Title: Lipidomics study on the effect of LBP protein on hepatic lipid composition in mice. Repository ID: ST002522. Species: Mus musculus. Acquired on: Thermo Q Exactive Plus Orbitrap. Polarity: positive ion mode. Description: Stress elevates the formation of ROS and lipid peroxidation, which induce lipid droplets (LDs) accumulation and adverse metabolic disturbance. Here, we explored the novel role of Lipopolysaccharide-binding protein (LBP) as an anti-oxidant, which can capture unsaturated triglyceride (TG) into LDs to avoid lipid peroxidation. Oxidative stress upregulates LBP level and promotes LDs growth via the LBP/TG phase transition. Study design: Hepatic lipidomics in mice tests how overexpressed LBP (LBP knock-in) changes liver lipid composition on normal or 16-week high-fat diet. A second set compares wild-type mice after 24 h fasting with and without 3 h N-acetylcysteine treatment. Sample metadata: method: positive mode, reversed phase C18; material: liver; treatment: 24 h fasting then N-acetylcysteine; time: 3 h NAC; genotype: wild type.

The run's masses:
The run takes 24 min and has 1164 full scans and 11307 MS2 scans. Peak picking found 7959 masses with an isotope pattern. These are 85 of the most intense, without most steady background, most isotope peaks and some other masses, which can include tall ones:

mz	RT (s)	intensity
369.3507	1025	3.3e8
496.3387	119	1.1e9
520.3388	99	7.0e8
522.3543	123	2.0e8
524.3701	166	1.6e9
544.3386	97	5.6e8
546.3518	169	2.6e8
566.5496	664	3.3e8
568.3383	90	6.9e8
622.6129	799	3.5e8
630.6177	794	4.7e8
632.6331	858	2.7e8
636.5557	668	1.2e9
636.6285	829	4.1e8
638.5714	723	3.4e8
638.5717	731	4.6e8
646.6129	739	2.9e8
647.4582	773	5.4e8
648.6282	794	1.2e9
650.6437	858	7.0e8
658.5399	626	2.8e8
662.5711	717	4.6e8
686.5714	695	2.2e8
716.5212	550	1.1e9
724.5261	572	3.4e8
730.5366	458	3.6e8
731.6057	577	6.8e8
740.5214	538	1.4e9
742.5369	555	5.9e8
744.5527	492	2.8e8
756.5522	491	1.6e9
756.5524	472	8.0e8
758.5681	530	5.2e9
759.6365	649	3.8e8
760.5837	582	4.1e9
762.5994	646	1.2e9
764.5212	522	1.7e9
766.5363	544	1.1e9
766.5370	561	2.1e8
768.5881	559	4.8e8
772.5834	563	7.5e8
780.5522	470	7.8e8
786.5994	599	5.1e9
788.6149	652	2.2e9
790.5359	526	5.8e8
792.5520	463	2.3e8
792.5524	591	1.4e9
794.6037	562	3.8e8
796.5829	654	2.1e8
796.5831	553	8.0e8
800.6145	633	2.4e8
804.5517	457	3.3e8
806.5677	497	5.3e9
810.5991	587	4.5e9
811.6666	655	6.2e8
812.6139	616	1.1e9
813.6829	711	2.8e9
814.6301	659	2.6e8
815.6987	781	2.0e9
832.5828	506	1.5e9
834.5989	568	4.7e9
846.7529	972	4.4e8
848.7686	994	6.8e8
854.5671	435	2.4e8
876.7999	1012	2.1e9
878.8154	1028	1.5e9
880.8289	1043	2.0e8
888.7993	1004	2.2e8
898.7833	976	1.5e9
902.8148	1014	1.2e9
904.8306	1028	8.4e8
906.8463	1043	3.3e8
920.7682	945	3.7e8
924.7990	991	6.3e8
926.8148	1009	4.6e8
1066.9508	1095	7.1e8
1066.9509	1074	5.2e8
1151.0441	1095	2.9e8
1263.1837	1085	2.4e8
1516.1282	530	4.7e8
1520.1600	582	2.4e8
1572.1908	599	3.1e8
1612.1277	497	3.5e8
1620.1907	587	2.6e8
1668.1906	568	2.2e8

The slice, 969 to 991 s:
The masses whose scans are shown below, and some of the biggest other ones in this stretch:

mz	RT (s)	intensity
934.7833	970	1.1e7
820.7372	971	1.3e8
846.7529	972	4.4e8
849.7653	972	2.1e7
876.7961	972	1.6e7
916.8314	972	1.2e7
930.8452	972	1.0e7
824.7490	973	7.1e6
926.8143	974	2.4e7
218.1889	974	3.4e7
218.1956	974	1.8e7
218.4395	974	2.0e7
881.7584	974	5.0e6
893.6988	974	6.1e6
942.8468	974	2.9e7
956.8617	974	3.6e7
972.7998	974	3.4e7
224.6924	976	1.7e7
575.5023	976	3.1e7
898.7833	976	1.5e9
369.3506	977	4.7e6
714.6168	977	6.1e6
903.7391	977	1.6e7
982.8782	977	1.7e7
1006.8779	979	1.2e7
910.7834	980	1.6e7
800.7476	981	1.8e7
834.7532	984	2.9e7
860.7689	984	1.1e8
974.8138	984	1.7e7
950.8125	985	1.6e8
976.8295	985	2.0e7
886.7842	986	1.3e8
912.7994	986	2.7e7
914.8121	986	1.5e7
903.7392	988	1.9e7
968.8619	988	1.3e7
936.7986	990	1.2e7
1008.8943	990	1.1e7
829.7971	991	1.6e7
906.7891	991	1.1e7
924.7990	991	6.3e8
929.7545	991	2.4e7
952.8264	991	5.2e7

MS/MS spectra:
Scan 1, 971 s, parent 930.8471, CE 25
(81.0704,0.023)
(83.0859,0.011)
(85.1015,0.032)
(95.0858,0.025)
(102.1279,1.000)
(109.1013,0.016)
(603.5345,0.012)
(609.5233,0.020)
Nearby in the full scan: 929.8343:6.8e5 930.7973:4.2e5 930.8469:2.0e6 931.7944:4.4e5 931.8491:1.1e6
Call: Best ion formula, uncertain: C59H112NO6+.

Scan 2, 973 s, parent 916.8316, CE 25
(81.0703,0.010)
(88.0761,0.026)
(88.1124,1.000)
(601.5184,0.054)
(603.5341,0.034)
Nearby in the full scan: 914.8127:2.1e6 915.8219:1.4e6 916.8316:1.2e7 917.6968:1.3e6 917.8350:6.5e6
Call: The ion is C58H110NO6+.

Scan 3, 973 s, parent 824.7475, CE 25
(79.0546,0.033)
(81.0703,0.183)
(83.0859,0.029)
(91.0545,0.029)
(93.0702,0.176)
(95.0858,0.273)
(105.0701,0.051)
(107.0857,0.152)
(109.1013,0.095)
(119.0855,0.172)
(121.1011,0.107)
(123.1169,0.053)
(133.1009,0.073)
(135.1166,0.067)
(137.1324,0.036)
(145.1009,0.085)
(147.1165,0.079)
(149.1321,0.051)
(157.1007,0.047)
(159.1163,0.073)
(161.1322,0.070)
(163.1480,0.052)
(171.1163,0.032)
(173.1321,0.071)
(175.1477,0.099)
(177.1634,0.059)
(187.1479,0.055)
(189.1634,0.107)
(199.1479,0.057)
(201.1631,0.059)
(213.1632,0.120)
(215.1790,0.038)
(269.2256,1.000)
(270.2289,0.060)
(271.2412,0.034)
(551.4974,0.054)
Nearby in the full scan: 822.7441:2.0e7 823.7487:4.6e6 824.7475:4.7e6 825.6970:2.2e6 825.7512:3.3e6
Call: Fragments with one fitting formula: 119.0855 C9H11+, 107.0857 C8H11+, 95.0858 C7H11+, 93.0702 C7H9+, 81.0703 C6H9+. No confident formula. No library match.

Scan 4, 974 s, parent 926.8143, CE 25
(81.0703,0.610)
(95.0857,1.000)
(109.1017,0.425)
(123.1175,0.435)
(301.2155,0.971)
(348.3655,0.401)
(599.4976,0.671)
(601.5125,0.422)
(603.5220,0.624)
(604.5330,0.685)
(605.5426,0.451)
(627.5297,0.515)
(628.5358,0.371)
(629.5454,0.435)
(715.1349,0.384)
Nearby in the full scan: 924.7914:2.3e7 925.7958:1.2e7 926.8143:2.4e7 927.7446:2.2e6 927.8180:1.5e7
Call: The ion is C57H109NNaO6+. This ion alone may not settle the call.

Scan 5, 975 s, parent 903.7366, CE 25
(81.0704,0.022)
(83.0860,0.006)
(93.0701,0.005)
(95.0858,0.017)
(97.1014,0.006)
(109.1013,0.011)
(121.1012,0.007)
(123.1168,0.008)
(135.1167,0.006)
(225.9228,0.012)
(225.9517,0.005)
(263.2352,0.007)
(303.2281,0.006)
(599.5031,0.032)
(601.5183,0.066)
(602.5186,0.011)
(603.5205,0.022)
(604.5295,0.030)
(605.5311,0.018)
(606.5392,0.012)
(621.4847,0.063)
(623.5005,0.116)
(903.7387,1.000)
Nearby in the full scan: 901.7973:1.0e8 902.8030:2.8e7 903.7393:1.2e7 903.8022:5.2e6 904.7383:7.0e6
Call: Likely formula C57H100O6 ([M+Na]+, ion C57H100NaO6+). Class: Glycerolipids.

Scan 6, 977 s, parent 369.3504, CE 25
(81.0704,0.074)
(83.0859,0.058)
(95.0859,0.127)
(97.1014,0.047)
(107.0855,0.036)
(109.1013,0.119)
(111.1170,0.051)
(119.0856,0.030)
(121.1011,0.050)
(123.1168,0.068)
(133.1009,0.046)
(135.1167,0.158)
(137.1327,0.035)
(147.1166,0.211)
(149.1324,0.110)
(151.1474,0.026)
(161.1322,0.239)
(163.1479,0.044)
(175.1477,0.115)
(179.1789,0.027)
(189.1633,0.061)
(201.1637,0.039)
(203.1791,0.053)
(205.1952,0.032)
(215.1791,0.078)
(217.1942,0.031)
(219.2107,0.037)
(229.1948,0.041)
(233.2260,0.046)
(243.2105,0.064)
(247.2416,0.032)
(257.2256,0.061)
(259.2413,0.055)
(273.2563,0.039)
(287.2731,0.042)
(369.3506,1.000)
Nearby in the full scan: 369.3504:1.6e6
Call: Fragments: 161.1322 C12H17+, 147.1166 C11H15+. The ion is C27H45+.

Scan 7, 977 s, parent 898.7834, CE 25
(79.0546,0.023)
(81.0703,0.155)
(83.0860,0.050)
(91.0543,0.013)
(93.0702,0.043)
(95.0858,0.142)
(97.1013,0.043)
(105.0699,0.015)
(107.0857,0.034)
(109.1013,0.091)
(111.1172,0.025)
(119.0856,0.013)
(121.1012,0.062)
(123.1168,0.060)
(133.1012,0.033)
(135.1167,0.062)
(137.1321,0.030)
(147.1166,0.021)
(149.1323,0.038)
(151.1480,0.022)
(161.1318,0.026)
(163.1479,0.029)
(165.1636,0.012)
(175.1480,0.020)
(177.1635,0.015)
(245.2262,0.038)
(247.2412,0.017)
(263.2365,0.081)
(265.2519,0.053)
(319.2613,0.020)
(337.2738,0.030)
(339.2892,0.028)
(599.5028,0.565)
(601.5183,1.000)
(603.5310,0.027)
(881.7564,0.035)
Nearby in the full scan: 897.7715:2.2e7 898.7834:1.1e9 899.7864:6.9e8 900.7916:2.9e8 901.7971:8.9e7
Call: Comes out with scan 5, and together they fit one molecule, C57H100O6, as [M+Na]+ there and [M+NH4]+ here. triacylglycerol; TG 54:5; C57H100O6; [M+NH4]+.

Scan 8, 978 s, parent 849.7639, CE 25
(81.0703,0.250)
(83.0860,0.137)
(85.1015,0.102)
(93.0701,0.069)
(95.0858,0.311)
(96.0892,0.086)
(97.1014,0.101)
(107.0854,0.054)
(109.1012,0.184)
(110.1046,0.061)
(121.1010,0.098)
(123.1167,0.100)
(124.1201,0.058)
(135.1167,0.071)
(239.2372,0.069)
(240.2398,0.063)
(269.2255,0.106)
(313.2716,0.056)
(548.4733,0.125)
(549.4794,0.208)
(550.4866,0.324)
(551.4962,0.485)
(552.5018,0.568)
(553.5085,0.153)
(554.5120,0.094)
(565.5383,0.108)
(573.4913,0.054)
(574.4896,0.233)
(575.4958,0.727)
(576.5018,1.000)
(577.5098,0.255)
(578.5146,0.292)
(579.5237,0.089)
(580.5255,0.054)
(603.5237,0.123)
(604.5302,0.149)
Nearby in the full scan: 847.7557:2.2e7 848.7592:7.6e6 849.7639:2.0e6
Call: The ion is C52H101N2O6+. This ion alone may not settle the call.

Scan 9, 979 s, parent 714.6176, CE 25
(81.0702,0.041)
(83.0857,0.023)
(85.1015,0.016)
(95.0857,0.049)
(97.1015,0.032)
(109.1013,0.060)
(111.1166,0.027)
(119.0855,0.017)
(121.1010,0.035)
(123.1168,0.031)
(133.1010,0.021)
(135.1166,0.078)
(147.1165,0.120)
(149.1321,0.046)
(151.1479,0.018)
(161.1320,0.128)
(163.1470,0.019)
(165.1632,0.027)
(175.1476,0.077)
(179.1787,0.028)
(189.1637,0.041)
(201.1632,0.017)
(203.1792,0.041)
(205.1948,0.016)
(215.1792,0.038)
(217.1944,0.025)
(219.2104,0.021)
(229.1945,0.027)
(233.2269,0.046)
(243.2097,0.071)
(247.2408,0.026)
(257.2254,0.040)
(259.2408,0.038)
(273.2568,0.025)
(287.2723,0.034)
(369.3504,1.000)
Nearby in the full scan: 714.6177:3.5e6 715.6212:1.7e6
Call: Fragments: 161.1320 C12H17+, 147.1165 C11H15+, 135.1166 C10H15+. Fragments are those of a cholesteryl ester. Mass fits CE 22:6, C49H76O2, as [M+NH4]+. Double-bond position and branching are not determined.

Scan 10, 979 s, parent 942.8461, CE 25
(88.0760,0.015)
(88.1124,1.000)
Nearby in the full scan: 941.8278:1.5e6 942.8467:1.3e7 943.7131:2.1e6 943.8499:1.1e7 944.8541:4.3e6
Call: Best ion formula, uncertain: C60H112NO6+. This scan alone may not settle the call.

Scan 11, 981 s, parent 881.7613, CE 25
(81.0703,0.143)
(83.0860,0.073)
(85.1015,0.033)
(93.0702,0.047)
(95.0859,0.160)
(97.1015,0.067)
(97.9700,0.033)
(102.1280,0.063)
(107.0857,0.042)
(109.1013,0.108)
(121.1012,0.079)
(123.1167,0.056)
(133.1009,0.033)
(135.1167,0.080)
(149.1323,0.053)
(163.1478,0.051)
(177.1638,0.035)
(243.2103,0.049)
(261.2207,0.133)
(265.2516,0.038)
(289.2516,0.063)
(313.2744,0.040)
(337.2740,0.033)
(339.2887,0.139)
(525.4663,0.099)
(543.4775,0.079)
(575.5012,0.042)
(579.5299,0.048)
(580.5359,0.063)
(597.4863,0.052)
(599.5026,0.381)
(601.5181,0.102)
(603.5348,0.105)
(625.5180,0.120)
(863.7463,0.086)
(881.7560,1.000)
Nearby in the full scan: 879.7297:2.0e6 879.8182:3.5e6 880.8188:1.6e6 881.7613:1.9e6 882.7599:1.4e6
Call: Appears at about the same time as scan 7, and together they fit one molecule, C57H100O6, as [M+NH4]+ there and [M+H]+ here. So this ion is probably C57H101O6+.

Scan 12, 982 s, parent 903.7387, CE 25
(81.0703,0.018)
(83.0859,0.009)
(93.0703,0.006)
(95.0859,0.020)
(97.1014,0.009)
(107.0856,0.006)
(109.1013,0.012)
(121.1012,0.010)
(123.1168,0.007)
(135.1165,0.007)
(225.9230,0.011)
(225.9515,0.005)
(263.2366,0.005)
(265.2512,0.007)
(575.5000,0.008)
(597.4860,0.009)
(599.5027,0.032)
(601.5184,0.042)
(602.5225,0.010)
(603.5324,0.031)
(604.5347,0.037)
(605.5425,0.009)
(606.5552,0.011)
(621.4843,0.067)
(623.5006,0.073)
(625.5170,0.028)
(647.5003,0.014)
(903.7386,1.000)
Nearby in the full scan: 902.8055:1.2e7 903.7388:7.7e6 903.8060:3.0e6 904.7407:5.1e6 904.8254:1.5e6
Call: Comes out with scan 7, and together they fit one molecule, C57H100O6, as [M+NH4]+ there and [M+Na]+ here. The ion is then C57H100NaO6+.

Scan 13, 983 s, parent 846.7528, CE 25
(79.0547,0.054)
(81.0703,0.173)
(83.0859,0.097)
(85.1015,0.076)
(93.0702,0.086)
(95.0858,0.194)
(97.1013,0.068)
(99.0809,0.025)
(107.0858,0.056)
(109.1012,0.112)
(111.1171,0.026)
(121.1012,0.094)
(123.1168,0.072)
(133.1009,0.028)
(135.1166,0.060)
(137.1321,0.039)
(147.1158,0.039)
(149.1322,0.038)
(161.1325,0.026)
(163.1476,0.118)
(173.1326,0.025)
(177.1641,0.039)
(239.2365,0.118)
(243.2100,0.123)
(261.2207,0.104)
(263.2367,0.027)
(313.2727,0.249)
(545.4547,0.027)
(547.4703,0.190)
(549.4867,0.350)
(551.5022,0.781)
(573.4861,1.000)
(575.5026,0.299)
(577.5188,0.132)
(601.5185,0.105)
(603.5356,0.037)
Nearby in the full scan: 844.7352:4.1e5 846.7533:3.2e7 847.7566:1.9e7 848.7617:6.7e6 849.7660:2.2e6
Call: Peaks explained: 575.5026 C37H67O4+, 573.4861 C37H65O4+, 551.5022 C35H67O4+, 549.4867 C35H65O4+. triacylglycerol; TG 50:3; C53H96O6; [M+NH4]+.

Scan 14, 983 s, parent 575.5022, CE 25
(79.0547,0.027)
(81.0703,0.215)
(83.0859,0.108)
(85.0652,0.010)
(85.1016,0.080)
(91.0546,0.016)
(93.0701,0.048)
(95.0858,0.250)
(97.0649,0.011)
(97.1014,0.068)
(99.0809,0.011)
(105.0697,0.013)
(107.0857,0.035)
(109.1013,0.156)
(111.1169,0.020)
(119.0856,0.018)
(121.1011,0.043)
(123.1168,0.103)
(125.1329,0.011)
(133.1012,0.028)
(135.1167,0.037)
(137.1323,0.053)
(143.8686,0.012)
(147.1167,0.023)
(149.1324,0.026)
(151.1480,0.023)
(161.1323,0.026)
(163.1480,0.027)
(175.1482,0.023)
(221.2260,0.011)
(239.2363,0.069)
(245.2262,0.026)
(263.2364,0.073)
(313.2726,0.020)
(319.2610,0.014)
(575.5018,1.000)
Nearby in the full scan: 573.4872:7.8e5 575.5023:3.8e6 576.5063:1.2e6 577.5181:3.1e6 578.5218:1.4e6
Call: Fragment formulas: 123.1168 C9H15+, 109.1013 C8H13+, 95.0858 C7H11+, 85.1016 C6H13+, 83.0859 C6H11+, 81.0703 C6H9+. The ion is C37H67O4+.

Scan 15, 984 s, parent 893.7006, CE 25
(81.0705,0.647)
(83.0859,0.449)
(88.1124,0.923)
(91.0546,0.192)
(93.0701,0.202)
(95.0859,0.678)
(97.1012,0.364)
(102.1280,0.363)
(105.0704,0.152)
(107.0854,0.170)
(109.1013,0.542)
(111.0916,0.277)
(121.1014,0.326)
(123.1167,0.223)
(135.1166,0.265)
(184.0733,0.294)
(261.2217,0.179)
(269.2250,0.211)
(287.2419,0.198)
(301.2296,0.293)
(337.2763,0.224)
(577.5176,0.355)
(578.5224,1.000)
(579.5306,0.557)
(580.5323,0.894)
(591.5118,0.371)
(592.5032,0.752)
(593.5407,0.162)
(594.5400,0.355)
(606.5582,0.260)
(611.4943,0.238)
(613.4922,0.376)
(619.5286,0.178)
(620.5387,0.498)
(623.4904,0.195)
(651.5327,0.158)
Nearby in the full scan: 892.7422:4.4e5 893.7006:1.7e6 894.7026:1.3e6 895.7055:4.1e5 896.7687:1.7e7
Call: Best ion formula, uncertain: C55H98KO6+.

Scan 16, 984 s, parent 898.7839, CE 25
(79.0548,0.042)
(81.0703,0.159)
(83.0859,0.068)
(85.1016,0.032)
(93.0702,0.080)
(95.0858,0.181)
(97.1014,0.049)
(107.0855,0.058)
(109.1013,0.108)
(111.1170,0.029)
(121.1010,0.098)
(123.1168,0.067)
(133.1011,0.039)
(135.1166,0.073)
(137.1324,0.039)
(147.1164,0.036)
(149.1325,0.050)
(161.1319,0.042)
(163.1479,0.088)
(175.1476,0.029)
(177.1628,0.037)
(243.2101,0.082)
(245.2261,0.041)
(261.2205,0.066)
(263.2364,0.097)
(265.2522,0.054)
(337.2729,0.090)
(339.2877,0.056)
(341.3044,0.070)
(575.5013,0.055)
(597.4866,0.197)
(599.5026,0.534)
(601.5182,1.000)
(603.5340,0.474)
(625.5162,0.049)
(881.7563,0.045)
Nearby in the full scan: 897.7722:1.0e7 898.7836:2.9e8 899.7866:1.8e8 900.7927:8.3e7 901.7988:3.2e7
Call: Comes out with scan 5, and the two masses fit one molecule, C57H100O6, as [M+Na]+ there and [M+NH4]+ here. [M+NH4]+ of TG 54:5, C57H100O6 (rule-based lipid annotation). Only the total of carbons and double bonds is known.

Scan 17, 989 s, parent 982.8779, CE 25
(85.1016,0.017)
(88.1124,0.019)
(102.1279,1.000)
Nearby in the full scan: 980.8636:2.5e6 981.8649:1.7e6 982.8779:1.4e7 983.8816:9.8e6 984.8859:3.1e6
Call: Best ion formula, uncertain: C63H116NO6+. This scan alone may not settle the call.

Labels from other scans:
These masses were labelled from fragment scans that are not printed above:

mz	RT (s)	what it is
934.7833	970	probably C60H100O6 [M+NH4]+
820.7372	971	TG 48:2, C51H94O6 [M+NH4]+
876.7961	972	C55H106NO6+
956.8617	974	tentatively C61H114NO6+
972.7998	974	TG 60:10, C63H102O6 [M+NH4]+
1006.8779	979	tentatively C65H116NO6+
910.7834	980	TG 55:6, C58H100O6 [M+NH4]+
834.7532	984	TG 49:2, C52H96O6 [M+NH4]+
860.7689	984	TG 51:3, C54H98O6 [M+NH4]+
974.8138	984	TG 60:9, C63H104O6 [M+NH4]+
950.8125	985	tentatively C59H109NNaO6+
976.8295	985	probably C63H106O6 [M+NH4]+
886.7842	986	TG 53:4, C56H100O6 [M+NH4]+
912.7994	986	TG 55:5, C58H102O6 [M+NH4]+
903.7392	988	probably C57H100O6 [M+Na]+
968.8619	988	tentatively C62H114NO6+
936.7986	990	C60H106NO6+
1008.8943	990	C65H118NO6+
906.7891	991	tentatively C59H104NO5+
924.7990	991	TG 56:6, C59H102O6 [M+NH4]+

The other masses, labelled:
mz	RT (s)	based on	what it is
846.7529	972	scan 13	TG 50:3, C53H96O6 [M+NH4]+
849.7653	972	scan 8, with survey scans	probably an isotope peak of 846.7529, and not the ion that its scan alone suggests
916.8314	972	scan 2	C58H110NO6+
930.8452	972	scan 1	tentatively C59H112NO6+
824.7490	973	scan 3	unknown
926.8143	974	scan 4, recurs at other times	probably C57H109NNaO6+ (perhaps background, or a peak's tail)
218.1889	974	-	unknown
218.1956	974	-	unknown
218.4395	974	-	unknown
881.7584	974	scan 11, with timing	probably [M+H]+ of the molecule that gives 898.7833 (TG 54:5)
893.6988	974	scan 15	tentatively C55H98KO6+
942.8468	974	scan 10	tentatively C60H112NO6+
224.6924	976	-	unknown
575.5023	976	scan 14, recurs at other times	C37H67O4+ (perhaps background, or a peak's tail)
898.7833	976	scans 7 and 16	TG 54:5, C57H100O6 [M+NH4]+
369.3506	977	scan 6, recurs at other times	C27H45+ (perhaps background, or a peak's tail)
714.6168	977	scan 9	CE 22:6, C49H76O2 [M+NH4]+
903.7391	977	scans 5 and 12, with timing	probably [M+Na]+ of the molecule that gives 898.7833 (TG 54:5)
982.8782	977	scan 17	tentatively C63H116NO6+
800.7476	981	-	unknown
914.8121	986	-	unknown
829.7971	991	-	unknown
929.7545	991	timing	probably [M+Na]+ of the molecule that gives 924.7990 (TG 56:6)
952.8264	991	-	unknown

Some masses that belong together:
- At 976 s, 3 masses probably come from one molecule, TG 54:5 (C57H100O6): 898.7833 [M+NH4]+, 881.7584 [M+H]+ and 903.7391 [M+Na]+.
- At 991 s, 2 masses probably come from one molecule, TG 56:6 (C59H102O6): 924.7990 [M+NH4]+ and 929.7545 [M+Na]+.